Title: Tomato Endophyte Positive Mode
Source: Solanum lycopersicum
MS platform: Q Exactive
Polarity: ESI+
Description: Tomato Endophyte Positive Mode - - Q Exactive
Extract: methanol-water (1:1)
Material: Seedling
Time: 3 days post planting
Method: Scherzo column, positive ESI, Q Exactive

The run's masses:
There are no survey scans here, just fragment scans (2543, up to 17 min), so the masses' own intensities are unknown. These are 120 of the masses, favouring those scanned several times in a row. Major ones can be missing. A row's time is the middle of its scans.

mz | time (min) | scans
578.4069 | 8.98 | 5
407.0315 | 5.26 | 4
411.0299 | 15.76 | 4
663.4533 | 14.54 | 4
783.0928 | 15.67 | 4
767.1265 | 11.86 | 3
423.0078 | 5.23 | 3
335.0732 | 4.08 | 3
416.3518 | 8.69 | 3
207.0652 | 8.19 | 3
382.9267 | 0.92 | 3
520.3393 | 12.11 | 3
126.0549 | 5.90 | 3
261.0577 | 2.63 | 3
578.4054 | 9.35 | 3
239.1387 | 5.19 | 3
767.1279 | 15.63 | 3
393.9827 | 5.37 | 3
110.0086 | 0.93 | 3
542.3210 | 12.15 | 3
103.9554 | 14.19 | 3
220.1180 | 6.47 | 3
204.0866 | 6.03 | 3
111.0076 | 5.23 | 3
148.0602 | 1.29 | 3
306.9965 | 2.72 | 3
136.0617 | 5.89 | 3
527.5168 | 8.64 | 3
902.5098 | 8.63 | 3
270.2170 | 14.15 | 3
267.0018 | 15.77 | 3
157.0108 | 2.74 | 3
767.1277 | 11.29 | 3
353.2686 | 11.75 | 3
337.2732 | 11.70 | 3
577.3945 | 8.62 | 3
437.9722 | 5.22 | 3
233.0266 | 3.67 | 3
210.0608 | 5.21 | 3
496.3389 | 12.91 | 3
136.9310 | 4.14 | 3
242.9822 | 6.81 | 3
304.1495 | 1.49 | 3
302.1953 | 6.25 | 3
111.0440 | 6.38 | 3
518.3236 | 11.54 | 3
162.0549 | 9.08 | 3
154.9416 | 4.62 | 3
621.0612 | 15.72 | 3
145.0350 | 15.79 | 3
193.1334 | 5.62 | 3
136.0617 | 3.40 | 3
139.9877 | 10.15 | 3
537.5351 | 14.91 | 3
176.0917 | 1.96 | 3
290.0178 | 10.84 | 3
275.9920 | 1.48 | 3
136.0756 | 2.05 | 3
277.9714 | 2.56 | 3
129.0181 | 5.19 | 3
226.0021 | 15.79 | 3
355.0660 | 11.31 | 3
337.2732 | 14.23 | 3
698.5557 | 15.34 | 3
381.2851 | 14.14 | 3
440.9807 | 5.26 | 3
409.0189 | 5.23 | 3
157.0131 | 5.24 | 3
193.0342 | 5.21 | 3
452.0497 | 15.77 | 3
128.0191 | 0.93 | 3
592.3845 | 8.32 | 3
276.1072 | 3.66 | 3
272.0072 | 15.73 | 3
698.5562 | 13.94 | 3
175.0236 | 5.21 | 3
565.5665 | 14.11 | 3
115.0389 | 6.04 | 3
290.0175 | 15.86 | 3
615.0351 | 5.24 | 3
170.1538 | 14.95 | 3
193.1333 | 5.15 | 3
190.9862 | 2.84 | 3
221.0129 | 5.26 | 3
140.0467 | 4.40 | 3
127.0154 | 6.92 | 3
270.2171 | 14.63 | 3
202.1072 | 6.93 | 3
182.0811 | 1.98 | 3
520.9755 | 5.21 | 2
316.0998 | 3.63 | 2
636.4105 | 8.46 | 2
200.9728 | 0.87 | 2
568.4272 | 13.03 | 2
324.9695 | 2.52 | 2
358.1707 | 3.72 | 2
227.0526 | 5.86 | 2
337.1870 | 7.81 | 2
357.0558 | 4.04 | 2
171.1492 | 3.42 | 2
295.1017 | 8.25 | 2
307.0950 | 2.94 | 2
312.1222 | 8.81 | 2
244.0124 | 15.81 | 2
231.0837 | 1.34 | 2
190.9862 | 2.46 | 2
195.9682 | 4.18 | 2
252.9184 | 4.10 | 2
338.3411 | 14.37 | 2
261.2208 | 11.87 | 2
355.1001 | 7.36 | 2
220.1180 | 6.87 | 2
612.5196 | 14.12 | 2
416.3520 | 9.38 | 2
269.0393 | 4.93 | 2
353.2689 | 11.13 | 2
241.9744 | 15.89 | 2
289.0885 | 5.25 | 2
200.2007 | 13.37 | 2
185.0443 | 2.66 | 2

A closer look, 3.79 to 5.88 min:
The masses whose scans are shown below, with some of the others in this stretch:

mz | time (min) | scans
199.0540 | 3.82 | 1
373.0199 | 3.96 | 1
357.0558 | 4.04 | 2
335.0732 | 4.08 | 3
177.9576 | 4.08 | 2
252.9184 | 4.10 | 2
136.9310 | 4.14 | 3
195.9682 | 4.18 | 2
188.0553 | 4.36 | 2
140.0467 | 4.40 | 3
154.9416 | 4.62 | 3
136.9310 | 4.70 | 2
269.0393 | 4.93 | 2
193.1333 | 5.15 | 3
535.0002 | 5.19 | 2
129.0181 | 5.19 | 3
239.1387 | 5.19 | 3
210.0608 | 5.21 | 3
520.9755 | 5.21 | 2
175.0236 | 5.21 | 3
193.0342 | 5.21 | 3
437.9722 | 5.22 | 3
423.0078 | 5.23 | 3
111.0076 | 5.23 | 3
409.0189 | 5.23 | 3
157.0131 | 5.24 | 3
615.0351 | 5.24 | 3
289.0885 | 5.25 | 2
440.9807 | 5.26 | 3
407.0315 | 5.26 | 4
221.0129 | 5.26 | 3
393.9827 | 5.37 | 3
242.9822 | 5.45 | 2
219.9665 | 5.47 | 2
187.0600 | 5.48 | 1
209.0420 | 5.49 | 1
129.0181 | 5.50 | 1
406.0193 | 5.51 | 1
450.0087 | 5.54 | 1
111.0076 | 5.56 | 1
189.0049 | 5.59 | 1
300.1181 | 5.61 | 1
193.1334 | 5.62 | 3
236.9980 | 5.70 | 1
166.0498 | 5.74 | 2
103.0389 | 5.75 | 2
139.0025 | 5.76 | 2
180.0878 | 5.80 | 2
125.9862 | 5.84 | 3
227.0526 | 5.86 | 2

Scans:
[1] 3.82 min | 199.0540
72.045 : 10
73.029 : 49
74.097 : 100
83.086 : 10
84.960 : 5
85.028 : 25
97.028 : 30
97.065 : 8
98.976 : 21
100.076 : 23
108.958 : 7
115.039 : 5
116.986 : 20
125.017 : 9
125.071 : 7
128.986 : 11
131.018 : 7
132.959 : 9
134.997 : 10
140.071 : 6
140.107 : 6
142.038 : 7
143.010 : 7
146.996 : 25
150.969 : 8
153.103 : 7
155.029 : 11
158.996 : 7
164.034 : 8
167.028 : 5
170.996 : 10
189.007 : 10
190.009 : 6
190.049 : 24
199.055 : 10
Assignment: Low-mass fragments fit 140.071 C7H10NO2+, 125.071 C6H9N2O+, 100.076 C5H10NO+, 97.065 C6H9O+, 97.028 C5H5O2+, 85.028 C4H5O2+, 83.086 C6H11+, 73.029 C3H5O2+, 72.045 C3H6NO+. No formula scored well. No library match.

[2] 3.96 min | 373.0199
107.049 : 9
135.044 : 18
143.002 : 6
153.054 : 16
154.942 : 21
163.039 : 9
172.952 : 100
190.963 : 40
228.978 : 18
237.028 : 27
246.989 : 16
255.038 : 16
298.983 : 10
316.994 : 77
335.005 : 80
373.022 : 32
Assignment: Low-mass fragments fit 153.054 C8H9O3+, 107.049 C7H7O+. No formula scored well. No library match.

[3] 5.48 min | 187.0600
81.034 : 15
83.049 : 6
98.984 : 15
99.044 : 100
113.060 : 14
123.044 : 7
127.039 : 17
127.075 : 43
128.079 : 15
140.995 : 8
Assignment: Likely formula C8H10O5 ([M+H]+, ion C8H11O5+).
Fragment ions: 81.034: C5H5O+ | 83.049: C5H7O+ | 99.044: C5H7O2+ loss of C3H4O3 | 113.060: C6H9O2+ loss of C2H2O3 | 123.044: C7H7O2+ loss of CH2O2 + H2O | 127.039: C6H7O3+ loss of C2H4O2

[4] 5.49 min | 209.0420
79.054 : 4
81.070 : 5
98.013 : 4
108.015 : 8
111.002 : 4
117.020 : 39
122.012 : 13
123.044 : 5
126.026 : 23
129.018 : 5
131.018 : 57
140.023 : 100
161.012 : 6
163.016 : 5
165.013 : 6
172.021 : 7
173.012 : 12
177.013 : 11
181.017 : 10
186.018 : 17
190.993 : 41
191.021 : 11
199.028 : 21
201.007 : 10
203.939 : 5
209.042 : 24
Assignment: Comes out with scan 3, and the two masses fit one molecule, C8H10O5, as [M+H]+ there and [M+Na]+ here. That would make the ion C8H10NaO5+.

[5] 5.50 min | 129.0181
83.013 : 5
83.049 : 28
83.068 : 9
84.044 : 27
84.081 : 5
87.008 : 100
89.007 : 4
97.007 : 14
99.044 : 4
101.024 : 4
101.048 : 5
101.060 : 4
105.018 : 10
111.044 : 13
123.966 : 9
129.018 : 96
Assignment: Best ion formula, uncertain: C5H5O4+.
Fragment ions: 83.013: C4H3O2+ loss of CH2O2 | 87.008: C3H3O3+ loss of C2H2O | 129.018: C5H5O4+ precursor

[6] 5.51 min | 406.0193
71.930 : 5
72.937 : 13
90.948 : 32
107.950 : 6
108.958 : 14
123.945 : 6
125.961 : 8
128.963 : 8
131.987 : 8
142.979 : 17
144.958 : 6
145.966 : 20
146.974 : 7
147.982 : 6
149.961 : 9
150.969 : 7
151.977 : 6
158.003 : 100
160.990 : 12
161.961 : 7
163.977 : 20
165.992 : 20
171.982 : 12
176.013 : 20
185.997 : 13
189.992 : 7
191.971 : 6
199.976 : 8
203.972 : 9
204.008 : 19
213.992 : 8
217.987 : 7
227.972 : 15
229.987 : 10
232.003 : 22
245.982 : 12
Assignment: Likely inorganic or metal-containing ion.

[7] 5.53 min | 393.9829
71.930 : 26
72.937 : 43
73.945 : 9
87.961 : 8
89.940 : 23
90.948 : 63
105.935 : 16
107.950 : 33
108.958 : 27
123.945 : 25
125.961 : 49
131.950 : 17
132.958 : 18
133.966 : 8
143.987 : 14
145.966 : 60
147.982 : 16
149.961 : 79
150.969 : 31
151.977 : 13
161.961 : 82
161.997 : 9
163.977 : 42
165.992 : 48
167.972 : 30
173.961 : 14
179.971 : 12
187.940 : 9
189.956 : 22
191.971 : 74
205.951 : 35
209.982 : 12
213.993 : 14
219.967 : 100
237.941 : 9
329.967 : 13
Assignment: Likely inorganic or metal-containing ion.

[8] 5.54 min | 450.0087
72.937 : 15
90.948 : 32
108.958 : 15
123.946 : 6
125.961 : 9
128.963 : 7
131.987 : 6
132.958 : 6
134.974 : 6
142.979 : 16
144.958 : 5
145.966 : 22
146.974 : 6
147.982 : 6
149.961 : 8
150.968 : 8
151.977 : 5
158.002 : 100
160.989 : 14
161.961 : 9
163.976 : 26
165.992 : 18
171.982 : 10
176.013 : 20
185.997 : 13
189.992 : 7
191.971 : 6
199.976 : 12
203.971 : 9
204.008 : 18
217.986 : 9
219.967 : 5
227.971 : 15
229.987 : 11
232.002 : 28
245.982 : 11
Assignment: Likely inorganic or metal-containing ion.

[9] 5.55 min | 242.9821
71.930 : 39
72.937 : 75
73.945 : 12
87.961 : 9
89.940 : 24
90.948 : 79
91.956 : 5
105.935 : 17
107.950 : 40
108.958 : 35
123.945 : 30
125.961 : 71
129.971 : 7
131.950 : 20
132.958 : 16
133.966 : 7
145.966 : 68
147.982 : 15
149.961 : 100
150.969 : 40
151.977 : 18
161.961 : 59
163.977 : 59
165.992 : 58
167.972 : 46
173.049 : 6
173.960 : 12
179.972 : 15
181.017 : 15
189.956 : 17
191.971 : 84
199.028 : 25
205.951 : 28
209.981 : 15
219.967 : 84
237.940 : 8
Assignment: Likely inorganic or metal-containing ion.

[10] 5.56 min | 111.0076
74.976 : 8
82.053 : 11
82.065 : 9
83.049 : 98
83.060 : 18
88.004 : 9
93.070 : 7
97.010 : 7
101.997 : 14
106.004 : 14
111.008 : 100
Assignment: Composition C5H3O3+; not identified further. Possibly formed in the source.

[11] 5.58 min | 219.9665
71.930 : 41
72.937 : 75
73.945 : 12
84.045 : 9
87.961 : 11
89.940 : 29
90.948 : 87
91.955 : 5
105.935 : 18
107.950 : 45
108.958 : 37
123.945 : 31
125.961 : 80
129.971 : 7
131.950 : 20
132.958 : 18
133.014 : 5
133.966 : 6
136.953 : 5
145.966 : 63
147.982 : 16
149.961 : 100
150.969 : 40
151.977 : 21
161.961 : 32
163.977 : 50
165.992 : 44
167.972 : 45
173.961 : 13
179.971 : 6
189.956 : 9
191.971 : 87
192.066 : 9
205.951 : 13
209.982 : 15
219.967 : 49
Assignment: Likely inorganic or metal-containing ion.

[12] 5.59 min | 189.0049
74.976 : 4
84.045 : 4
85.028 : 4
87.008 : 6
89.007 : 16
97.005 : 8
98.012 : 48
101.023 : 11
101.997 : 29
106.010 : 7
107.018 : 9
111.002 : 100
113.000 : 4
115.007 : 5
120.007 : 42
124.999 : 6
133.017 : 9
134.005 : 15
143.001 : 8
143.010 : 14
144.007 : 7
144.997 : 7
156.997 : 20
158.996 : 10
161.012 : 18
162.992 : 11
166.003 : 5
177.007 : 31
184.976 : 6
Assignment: Low-mass fragments fit 101.023 C4H5O3+, 87.008 C3H3O3+. No formula scored well. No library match.

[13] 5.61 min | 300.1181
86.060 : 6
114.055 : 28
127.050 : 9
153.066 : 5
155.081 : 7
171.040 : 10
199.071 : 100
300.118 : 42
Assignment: Likely formula C12H17N3O6 ([M+H]+, ion C12H18N3O6+). Class: Carboxylic acids and derivatives.
Fragment ions: 86.060: C4H8NO+ | 114.055: C5H8NO2+ | 127.050: C5H7N2O2+ | 153.066: C7H9N2O2+ | 155.081: C7H11N2O2+ | 171.040: C6H7N2O4+ | 199.071: C8H11N2O4+ | 300.118: C12H18N3O6+ precursor

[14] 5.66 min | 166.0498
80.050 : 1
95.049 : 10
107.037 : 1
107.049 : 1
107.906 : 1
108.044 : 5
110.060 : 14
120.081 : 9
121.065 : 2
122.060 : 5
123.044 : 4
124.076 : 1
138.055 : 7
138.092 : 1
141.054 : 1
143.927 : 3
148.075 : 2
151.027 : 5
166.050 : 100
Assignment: Likely formula C8H7NO3 ([M+H]+, ion C8H8NO3+).
Fragment ions: 80.050: C5H6N+ loss of C3H2O3 | 95.049: C6H7O+ loss of C2HNO2 | 107.049: C7H7O+ loss of CHNO2 | 108.044: C6H6NO+ loss of C2H2O2 | 110.060: C6H8NO+ loss of C2O2 | 122.060: C7H8NO+ loss of CO2 | 123.044: C7H7O2+ loss of HNCO | 138.055: C7H8NO2+ loss of CO | 151.027: C7H5NO3+• | 166.050: C8H8NO3+ precursor
Chance of each structure for C8H7NO3 [M+H]+: 45% Coixol, COc1ccc2nc(O)oc2c1 | 11% 5-methoxy-3H-1,3-benzoxazol-2-one, COc1ccc2oc(=O)[nH]c2c1 | 44% other

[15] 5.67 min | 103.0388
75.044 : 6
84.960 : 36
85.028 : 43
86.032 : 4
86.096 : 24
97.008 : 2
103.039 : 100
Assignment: Precursor loses H2O to 85.028, CO to 75.044. Low-mass fragments fit 85.028 C4H5O2+, 75.044 C3H7O2+. No formula scored well. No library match.

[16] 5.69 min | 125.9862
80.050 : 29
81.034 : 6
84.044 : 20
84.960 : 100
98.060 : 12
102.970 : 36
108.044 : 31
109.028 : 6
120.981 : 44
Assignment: Reads as calcium adduct ion (CaC3H4NO2+).

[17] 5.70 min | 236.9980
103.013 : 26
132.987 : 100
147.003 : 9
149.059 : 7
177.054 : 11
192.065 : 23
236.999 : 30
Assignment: Tentative formulas, best first: C8H10ClO4S+, score 0.29. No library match.

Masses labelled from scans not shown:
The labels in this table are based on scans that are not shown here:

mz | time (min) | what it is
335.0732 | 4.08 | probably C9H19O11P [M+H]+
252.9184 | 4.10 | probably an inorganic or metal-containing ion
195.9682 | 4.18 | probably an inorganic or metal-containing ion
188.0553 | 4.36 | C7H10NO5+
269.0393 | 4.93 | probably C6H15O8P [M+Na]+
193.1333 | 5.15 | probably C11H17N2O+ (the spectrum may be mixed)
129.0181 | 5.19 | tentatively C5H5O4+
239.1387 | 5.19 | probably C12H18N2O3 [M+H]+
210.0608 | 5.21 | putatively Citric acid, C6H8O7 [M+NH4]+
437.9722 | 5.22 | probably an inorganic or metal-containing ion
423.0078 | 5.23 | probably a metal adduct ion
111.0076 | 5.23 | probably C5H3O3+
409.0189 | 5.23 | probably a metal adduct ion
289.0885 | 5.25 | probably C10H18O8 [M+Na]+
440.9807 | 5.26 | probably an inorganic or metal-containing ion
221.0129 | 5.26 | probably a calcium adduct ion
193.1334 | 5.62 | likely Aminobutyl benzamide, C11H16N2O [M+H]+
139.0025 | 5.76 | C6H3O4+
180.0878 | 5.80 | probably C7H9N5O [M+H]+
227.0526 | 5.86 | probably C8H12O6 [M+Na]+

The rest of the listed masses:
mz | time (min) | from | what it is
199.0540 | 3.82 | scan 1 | unassigned
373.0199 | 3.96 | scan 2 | unassigned
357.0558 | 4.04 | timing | probably [M+Na]+ of the molecule that gives 335.0732 (C9H19O11P)
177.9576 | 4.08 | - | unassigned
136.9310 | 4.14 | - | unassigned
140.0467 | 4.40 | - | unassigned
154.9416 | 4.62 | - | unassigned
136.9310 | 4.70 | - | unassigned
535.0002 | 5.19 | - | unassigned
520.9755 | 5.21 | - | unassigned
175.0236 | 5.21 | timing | probably [M+H-H2O]+ of the molecule that gives 210.0608 (putatively Citric acid)
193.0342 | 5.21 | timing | probably [M+H]+ of the molecule that gives 210.0608 (putatively Citric acid)
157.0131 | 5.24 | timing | probably [M+H-2H2O]+ of the molecule that gives 210.0608 (putatively Citric acid)
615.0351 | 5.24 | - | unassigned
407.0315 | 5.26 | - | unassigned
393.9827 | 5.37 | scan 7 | probably an inorganic or metal-containing ion
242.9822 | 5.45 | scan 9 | probably an inorganic or metal-containing ion
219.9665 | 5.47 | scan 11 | probably an inorganic or metal-containing ion
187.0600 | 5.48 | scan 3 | probably C8H10O5 [M+H]+
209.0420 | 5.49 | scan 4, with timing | probably [M+Na]+ of the molecule that gives 187.0600 (C8H10O5)
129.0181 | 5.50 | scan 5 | tentatively C5H5O4+
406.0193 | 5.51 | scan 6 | probably an inorganic or metal-containing ion
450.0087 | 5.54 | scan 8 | probably an inorganic or metal-containing ion
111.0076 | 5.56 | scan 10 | probably C5H3O3+
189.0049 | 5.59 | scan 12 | unassigned
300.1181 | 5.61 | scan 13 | probably C12H17N3O6 [M+H]+
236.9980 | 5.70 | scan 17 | unassigned
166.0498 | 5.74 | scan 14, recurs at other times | probably C8H7NO3 [M+H]+ (perhaps background, or a peak's tail)
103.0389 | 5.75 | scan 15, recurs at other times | unassigned (perhaps background, or a peak's tail)
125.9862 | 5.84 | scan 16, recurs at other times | probably a calcium adduct ion (perhaps background, or a peak's tail)

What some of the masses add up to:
- At 4.08 min, 2 masses probably come from one molecule, C9H19O11P: 335.0732 [M+H]+ and 357.0558 [M+Na]+.
- At 5.21 min, 4 masses probably come from one molecule, putatively Citric acid (C6H8O7): 210.0608 [M+NH4]+, 193.0342 [M+H]+, 175.0236 [M+H-H2O]+ and 157.0131 [M+H-2H2O]+.
- At 5.48 min, 2 masses probably come from one molecule, C8H10O5: 187.0600 [M+H]+ and 209.0420 [M+Na]+.